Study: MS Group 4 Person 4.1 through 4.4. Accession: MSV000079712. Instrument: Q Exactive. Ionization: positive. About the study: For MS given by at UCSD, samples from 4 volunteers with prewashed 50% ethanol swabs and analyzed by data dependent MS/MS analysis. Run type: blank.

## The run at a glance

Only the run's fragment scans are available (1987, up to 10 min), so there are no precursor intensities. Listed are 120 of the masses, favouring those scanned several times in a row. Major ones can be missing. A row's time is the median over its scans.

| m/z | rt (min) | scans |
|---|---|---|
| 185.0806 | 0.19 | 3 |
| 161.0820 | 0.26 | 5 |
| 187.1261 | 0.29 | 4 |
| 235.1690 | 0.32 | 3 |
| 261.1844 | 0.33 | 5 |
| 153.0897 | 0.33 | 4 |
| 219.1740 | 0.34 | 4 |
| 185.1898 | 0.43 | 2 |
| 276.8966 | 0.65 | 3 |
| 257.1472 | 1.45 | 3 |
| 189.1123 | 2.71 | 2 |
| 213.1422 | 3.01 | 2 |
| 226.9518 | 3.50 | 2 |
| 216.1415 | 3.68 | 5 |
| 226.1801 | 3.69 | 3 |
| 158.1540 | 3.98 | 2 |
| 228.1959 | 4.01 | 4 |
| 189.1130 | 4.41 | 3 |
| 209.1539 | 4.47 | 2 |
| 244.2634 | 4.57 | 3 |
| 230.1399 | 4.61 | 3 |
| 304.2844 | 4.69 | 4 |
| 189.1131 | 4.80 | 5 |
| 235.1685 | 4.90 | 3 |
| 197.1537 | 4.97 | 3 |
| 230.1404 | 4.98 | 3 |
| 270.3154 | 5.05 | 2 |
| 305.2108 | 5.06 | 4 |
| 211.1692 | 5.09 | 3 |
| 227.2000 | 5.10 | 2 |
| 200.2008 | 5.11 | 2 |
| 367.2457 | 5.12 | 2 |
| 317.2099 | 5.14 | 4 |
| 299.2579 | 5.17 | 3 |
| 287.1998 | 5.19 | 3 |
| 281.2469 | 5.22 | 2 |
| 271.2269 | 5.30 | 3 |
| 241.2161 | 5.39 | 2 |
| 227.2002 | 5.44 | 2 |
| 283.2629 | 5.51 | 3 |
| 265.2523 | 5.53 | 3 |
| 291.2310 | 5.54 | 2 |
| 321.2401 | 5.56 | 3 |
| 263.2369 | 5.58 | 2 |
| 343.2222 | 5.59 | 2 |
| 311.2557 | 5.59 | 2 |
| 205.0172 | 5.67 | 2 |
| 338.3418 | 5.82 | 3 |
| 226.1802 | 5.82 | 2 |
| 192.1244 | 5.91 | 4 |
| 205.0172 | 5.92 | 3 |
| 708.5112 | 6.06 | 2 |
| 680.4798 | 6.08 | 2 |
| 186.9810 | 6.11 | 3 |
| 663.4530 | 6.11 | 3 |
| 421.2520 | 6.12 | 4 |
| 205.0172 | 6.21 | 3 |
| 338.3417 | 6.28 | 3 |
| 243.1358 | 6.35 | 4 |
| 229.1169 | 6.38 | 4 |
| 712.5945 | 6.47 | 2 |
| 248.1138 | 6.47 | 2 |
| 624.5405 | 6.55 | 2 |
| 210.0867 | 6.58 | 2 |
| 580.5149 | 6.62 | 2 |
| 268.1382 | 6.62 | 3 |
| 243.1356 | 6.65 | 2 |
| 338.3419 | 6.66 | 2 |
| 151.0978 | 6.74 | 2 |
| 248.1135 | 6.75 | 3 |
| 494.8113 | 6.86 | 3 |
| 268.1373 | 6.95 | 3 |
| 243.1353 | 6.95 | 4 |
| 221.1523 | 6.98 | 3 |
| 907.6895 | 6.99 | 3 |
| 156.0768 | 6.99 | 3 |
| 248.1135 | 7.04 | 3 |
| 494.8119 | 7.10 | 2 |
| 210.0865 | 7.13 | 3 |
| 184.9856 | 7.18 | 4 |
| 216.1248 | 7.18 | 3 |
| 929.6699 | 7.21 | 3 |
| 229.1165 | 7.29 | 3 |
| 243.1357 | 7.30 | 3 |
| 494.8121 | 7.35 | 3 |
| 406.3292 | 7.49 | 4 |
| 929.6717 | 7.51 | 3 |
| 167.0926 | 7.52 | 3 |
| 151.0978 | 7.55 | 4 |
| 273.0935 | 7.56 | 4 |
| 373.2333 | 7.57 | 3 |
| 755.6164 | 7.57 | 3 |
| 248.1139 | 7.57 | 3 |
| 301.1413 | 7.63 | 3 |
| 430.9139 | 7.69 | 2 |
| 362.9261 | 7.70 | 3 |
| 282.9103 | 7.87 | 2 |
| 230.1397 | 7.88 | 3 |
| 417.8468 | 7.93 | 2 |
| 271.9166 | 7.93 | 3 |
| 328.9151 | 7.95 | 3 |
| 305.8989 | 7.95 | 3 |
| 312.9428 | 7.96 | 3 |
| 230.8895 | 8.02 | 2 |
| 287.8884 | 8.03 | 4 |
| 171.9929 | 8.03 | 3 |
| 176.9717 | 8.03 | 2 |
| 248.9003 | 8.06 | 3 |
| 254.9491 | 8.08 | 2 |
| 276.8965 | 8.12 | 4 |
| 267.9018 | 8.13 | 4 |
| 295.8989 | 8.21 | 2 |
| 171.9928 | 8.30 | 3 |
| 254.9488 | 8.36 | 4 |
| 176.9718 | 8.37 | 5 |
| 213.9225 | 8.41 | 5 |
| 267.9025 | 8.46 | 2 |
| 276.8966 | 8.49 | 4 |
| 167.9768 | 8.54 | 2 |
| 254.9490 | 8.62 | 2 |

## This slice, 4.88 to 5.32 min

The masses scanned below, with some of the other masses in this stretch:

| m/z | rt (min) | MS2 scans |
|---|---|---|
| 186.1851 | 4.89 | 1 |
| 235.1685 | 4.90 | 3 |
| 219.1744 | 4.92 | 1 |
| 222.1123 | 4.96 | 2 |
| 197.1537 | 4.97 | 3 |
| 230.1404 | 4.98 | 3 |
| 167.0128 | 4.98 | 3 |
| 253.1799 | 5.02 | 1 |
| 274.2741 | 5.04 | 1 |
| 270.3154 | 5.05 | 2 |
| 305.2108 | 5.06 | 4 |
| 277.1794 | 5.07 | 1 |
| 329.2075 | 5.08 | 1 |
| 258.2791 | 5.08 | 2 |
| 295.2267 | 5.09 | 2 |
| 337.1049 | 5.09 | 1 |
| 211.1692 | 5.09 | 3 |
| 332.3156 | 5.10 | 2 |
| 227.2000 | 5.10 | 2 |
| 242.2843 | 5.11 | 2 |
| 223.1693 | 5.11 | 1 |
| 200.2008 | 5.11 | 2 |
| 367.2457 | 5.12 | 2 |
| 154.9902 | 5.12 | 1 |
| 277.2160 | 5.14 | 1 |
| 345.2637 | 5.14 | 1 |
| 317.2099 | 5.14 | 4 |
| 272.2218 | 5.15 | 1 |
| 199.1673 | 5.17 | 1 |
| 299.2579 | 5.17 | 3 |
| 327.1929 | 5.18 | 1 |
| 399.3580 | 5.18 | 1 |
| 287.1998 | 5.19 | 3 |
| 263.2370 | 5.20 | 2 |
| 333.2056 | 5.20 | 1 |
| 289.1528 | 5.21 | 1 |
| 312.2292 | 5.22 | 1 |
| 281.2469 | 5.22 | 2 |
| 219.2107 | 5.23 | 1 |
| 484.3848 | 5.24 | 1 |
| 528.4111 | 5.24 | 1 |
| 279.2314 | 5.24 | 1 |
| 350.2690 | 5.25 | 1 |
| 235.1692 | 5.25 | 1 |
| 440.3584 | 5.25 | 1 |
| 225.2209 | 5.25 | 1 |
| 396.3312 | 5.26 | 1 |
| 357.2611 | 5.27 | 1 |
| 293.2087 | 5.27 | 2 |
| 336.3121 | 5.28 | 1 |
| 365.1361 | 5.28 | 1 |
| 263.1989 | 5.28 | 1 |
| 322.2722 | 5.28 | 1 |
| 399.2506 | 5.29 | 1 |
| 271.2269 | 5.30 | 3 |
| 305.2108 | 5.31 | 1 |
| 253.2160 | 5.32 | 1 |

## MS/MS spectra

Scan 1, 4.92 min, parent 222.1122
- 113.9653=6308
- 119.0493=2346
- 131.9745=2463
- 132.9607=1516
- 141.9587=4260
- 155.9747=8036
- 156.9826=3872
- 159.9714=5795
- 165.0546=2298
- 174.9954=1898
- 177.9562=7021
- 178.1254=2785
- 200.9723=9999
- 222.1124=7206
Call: Tentative composition C12H16NO3+. The call may need more than this one scan. Much of the strong signal is not assigned to this ion.

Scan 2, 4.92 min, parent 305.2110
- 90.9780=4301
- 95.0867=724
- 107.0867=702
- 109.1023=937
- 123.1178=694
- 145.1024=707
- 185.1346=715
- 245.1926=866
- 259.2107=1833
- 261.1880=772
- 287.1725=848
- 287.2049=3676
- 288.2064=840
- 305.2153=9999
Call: Small ions: 123.1178 C9H15+.

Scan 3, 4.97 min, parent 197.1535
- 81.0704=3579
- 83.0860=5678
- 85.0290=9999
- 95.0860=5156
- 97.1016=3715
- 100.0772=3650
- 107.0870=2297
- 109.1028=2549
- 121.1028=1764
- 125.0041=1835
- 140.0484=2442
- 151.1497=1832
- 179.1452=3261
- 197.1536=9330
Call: Ion formula C12H21O2+; adduct and structure open.
Peak formulas, by exact mass: 197.1536 precursor; 97.1016 C7H13+; 95.0860 C7H11+; 85.0290 C4H5O2+; 83.0860 C6H11+; 81.0704 C6H9+

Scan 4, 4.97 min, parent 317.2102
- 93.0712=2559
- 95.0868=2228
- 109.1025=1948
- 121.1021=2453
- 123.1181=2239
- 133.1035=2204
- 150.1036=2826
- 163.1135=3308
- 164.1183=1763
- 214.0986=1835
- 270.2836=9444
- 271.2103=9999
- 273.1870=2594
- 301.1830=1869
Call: Small ions: 164.1183 C9H14N3+, 121.1021 C9H13+.

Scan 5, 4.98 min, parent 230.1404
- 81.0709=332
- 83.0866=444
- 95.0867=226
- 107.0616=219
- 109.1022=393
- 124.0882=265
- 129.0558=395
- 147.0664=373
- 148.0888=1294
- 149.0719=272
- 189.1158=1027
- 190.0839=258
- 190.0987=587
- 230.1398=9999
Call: Tentative composition C12H16N5+. The call may need more than this one scan.

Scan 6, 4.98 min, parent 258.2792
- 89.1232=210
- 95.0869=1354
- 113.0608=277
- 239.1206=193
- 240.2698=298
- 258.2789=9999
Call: Tentative composition C16H36NO+.
Peak formulas, by exact mass: 258.2789 precursor; 240.2698 C16H34N+; 95.0869 C7H11+

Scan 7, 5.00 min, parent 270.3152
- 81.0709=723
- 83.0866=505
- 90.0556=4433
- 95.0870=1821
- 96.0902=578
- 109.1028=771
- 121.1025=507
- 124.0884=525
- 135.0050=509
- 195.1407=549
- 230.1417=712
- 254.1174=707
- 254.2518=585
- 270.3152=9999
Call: Ion formula C18H40N+; adduct and structure open. This scan alone may not settle the call.

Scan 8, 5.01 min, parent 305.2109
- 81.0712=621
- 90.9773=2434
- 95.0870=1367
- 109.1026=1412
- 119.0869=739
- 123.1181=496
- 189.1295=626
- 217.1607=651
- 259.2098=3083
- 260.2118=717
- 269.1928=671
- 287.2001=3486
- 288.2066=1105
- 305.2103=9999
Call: No annotation.

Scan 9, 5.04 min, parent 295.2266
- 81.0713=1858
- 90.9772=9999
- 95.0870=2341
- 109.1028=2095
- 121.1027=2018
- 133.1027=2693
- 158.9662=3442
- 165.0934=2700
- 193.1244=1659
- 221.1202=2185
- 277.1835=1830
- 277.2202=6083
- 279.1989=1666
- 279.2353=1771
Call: Ion formula C18H31O3+; adduct and structure open. Much of the strong signal is not assigned to this ion.

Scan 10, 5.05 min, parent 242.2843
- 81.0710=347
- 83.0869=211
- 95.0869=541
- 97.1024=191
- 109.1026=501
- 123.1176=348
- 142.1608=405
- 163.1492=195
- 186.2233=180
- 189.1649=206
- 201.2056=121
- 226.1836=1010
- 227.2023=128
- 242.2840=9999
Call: Tentative composition C16H36N+.

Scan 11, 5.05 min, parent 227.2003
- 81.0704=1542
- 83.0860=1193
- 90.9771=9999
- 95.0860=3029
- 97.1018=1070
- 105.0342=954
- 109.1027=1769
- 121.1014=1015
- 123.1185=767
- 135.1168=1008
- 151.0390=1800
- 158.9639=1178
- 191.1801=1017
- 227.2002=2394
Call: Ion formula C14H27O2+; adduct and structure open. This scan alone may not settle the call. Much of the strong signal is not assigned to this ion.

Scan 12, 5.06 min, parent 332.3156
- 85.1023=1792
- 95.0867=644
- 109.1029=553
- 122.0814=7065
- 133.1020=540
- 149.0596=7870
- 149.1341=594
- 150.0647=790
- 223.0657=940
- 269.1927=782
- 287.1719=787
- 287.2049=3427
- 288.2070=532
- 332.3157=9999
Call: Small ions: 122.0814 C4H12NO3+.

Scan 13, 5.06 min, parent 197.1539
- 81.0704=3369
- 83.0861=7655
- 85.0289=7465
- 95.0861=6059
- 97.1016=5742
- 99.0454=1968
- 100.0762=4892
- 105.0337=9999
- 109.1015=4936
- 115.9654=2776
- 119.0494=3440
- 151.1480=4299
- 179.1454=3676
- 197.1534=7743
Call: Ion formula C12H21O2+; adduct and structure open.
Peak formulas, by exact mass: 197.1534 precursor; 151.1480 C11H19+; 109.1015 C8H13+; 99.0454 C5H7O2+; 97.1016 C7H13+; 95.0861 C7H11+; 85.0289 C4H5O2+; 83.0861 C6H11+; 81.0704 C6H9+

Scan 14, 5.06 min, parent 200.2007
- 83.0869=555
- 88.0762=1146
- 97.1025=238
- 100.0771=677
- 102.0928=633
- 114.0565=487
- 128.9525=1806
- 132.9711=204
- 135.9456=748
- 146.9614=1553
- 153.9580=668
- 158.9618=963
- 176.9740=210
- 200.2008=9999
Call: C12H26NO+; most likely C12H25NO as [M+H]+. No structure assigned.

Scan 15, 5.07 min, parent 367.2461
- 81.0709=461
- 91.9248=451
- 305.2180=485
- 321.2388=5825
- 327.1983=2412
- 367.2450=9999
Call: Tentative composition C19H36NaO5+. This scan alone may not settle the call.

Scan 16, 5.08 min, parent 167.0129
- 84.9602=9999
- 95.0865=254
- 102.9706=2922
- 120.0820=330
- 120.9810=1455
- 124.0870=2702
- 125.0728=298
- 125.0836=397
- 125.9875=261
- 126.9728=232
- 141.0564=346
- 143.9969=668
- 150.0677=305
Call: Likely inorganic or metal-containing ion.

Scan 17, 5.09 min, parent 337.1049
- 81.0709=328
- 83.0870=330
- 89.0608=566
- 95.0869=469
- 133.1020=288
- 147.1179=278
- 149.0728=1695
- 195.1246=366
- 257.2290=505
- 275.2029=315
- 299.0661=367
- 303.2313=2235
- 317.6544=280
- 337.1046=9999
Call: Tentative composition C18H18NaO5+. This scan alone may not settle the call.

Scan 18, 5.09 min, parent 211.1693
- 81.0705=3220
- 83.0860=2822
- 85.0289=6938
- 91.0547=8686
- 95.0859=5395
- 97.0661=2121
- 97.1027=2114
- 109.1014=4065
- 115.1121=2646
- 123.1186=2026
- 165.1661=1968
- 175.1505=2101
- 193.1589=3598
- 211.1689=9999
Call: C13H23O2+; most likely C13H22O2 as [M+H]+. No structure assigned.
Peak formulas, by exact mass: 211.1689 precursor; 193.1589 C13H21O+; 115.1121 C7H15O+; 109.1014 C8H13+; 97.0661 C6H9O+; 95.0859 C7H11+; 91.0547 C7H7+; 85.0289 C4H5O2+; 83.0860 C6H11+; 81.0705 C6H9+

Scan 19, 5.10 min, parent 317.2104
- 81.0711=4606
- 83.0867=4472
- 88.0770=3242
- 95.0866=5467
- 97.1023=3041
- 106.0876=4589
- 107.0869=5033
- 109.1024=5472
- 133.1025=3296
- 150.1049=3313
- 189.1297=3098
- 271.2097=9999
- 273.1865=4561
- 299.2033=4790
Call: No annotation.

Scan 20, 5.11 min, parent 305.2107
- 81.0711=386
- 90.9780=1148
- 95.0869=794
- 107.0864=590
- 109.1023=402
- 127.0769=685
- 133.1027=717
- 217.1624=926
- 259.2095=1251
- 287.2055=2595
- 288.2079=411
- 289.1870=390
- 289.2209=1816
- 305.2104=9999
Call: Ion formula C19H29O3+; adduct and structure open.

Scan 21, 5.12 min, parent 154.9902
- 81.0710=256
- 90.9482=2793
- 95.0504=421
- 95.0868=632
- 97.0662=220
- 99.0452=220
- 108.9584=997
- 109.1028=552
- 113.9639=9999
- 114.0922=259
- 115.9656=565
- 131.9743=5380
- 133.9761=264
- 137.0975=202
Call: Likely iron adduct ion: FeC4H7N2O+.

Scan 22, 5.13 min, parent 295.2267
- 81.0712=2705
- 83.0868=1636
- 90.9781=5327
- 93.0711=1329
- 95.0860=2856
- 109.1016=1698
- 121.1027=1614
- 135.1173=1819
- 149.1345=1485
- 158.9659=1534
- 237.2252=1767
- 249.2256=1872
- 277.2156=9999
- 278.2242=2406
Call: Ion formula C18H31O3+; adduct and structure open. This scan alone may not settle the call.

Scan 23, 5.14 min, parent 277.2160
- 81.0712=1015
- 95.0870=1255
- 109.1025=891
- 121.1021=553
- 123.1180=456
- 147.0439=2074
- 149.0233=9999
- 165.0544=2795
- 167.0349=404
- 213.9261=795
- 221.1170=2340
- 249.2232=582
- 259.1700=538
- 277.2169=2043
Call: Ion formula C18H29O2+; adduct and structure open. This scan alone may not settle the call. Much of the strong signal is not assigned to this ion.

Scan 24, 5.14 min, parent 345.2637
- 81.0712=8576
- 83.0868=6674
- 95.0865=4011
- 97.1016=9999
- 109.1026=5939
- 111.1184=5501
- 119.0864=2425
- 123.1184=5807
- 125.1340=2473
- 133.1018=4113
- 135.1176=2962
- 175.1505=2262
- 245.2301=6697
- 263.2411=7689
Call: Tentative composition C19H37O5+. This scan alone may not settle the call.

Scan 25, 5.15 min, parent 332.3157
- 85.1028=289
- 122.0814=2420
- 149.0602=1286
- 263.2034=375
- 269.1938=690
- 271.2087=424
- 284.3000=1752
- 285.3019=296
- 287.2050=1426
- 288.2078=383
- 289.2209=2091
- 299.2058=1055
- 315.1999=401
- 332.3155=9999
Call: Tentative composition C19H42NO3+.

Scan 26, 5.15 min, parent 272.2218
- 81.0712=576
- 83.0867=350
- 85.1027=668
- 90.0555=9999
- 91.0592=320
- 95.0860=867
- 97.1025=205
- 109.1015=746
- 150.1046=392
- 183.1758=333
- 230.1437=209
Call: Tentative composition C15H30NO3+. The call may need more than this one scan.
Peak formulas, by exact mass: 109.1015 C8H13+; 95.0860 C7H11+

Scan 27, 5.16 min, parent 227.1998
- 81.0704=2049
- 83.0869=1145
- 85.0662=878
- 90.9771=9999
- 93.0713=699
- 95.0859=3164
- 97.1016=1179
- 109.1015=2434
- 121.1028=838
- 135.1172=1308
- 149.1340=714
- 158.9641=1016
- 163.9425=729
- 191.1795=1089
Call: Ion formula C14H27O2+; adduct and structure open. This scan alone may not settle the call.

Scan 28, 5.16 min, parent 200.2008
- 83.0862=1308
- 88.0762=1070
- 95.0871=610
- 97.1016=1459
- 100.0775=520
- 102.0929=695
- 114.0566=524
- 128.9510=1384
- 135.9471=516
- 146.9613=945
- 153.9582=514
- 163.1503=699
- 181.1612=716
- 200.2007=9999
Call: C12H26NO+; most likely C12H25NO as [M+H]+. No structure assigned.

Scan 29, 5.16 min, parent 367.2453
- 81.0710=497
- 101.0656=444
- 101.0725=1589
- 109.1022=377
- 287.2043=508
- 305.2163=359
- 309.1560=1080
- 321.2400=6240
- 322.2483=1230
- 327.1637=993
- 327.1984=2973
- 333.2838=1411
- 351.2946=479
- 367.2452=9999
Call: Tentative composition C19H36NaO5+. This scan alone may not settle the call.

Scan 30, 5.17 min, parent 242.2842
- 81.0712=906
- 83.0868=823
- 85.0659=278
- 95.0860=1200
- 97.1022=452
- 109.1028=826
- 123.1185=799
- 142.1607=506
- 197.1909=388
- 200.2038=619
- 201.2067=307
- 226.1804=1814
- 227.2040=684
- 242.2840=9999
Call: Tentative composition C16H36N+. This scan alone may not settle the call.

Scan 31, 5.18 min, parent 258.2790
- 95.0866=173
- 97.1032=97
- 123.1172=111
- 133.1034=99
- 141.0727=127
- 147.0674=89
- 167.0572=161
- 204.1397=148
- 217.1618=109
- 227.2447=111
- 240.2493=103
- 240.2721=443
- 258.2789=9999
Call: Tentative composition C16H36NO+. This scan alone may not settle the call.

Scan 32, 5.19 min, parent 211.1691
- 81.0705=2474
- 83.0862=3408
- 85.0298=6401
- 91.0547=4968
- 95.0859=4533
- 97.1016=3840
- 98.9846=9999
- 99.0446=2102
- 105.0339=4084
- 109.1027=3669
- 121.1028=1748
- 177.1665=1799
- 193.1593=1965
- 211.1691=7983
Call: Ion formula C13H23O2+; adduct and structure open. This scan alone may not settle the call.

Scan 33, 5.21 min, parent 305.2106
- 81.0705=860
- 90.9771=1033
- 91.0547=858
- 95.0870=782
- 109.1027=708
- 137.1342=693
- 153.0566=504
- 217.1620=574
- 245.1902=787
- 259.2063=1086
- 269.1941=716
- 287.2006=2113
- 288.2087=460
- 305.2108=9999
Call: Ion formula C19H29O3+; adduct and structure open.
Peak formulas, by exact mass: 305.2108 precursor; 288.2087 C19H28O2+•; 287.2006 C19H27O2+; 259.2063 C18H27O+; 245.1902 C17H25O+; 91.0547 C7H7+; 81.0705 C6H9+

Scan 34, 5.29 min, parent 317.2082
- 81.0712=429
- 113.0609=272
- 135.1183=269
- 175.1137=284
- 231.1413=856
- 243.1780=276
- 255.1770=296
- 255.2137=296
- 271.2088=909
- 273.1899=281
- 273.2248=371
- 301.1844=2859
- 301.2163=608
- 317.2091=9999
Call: Tentative composition C18H30NaO3+. This scan alone may not settle the call.

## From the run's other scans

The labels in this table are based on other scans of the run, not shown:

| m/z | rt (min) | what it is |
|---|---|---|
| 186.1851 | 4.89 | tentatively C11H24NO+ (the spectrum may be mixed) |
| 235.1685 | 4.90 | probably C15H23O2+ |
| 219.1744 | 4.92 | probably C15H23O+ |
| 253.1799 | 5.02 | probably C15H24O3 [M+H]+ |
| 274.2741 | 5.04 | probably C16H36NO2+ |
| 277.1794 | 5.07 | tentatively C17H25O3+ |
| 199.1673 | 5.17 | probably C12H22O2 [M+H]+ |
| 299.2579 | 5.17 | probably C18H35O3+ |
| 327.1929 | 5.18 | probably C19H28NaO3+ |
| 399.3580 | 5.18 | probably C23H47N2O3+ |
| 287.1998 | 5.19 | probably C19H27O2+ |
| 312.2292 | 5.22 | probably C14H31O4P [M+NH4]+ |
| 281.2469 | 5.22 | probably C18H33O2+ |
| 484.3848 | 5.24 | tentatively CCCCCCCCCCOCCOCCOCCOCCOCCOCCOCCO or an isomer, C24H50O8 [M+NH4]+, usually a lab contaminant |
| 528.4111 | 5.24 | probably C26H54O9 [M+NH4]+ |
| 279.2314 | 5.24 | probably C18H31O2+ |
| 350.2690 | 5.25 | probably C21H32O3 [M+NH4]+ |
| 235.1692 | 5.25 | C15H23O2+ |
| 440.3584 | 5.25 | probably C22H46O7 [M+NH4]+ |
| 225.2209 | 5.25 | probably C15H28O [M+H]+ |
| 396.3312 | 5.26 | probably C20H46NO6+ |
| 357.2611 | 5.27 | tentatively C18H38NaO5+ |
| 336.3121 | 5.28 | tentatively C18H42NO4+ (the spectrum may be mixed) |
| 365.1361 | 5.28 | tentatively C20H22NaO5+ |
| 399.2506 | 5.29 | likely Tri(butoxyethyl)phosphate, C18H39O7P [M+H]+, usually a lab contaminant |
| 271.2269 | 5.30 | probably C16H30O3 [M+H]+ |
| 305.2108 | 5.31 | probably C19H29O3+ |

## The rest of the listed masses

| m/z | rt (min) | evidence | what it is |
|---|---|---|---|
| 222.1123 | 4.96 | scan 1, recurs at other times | tentatively C12H16NO3+ (the spectrum may be mixed) (perhaps background, or a peak's tail) |
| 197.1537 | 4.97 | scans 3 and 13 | C12H21O2+ |
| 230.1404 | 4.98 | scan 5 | tentatively C12H16N5+ |
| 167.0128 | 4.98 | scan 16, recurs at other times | probably an inorganic or metal-containing ion (perhaps background, or a peak's tail) |
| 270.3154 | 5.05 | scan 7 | probably C18H40N+ |
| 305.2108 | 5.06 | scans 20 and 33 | probably C19H29O3+ |
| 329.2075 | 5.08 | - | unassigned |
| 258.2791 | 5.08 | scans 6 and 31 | tentatively C16H36NO+ |
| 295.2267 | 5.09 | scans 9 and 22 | probably C18H31O3+ (the spectrum may be mixed) |
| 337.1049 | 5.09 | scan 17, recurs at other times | tentatively C18H18NaO5+ (perhaps background, or a peak's tail) |
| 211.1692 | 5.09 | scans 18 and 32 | probably C13H22O2 [M+H]+ |
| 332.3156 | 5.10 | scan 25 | tentatively C19H42NO3+ |
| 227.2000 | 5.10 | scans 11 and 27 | probably C14H27O2+ (the spectrum may be mixed) |
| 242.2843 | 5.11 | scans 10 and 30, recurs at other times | tentatively C16H36N+ (perhaps background, or a peak's tail) |
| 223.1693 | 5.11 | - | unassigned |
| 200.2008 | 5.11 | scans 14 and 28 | probably C12H25NO [M+H]+ |
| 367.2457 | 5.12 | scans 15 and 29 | tentatively C19H36NaO5+ |
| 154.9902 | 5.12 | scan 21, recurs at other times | probably an iron adduct ion (perhaps background, or a peak's tail) |
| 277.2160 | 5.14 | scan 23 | probably C18H29O2+ (the spectrum may be mixed) |
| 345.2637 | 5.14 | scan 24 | tentatively C19H37O5+ |
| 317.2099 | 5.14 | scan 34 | tentatively C18H30NaO3+ |
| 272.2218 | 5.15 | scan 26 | tentatively C15H30NO3+ |
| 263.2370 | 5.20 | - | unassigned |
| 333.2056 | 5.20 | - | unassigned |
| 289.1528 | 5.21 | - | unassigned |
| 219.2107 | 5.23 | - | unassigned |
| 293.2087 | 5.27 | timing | probably [M+Na]+ of the molecule that gives 271.2269 (C16H30O3) |
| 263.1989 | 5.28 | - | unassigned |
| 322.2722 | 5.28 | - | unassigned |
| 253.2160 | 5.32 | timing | probably [M+H-H2O]+ of the molecule that gives 271.2269 (C16H30O3) |

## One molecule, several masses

- At 5.30 min, 3 masses probably come from one molecule, C16H30O3: 271.2269 [M+H]+, 293.2087 [M+Na]+ and 253.2160 [M+H-H2O]+.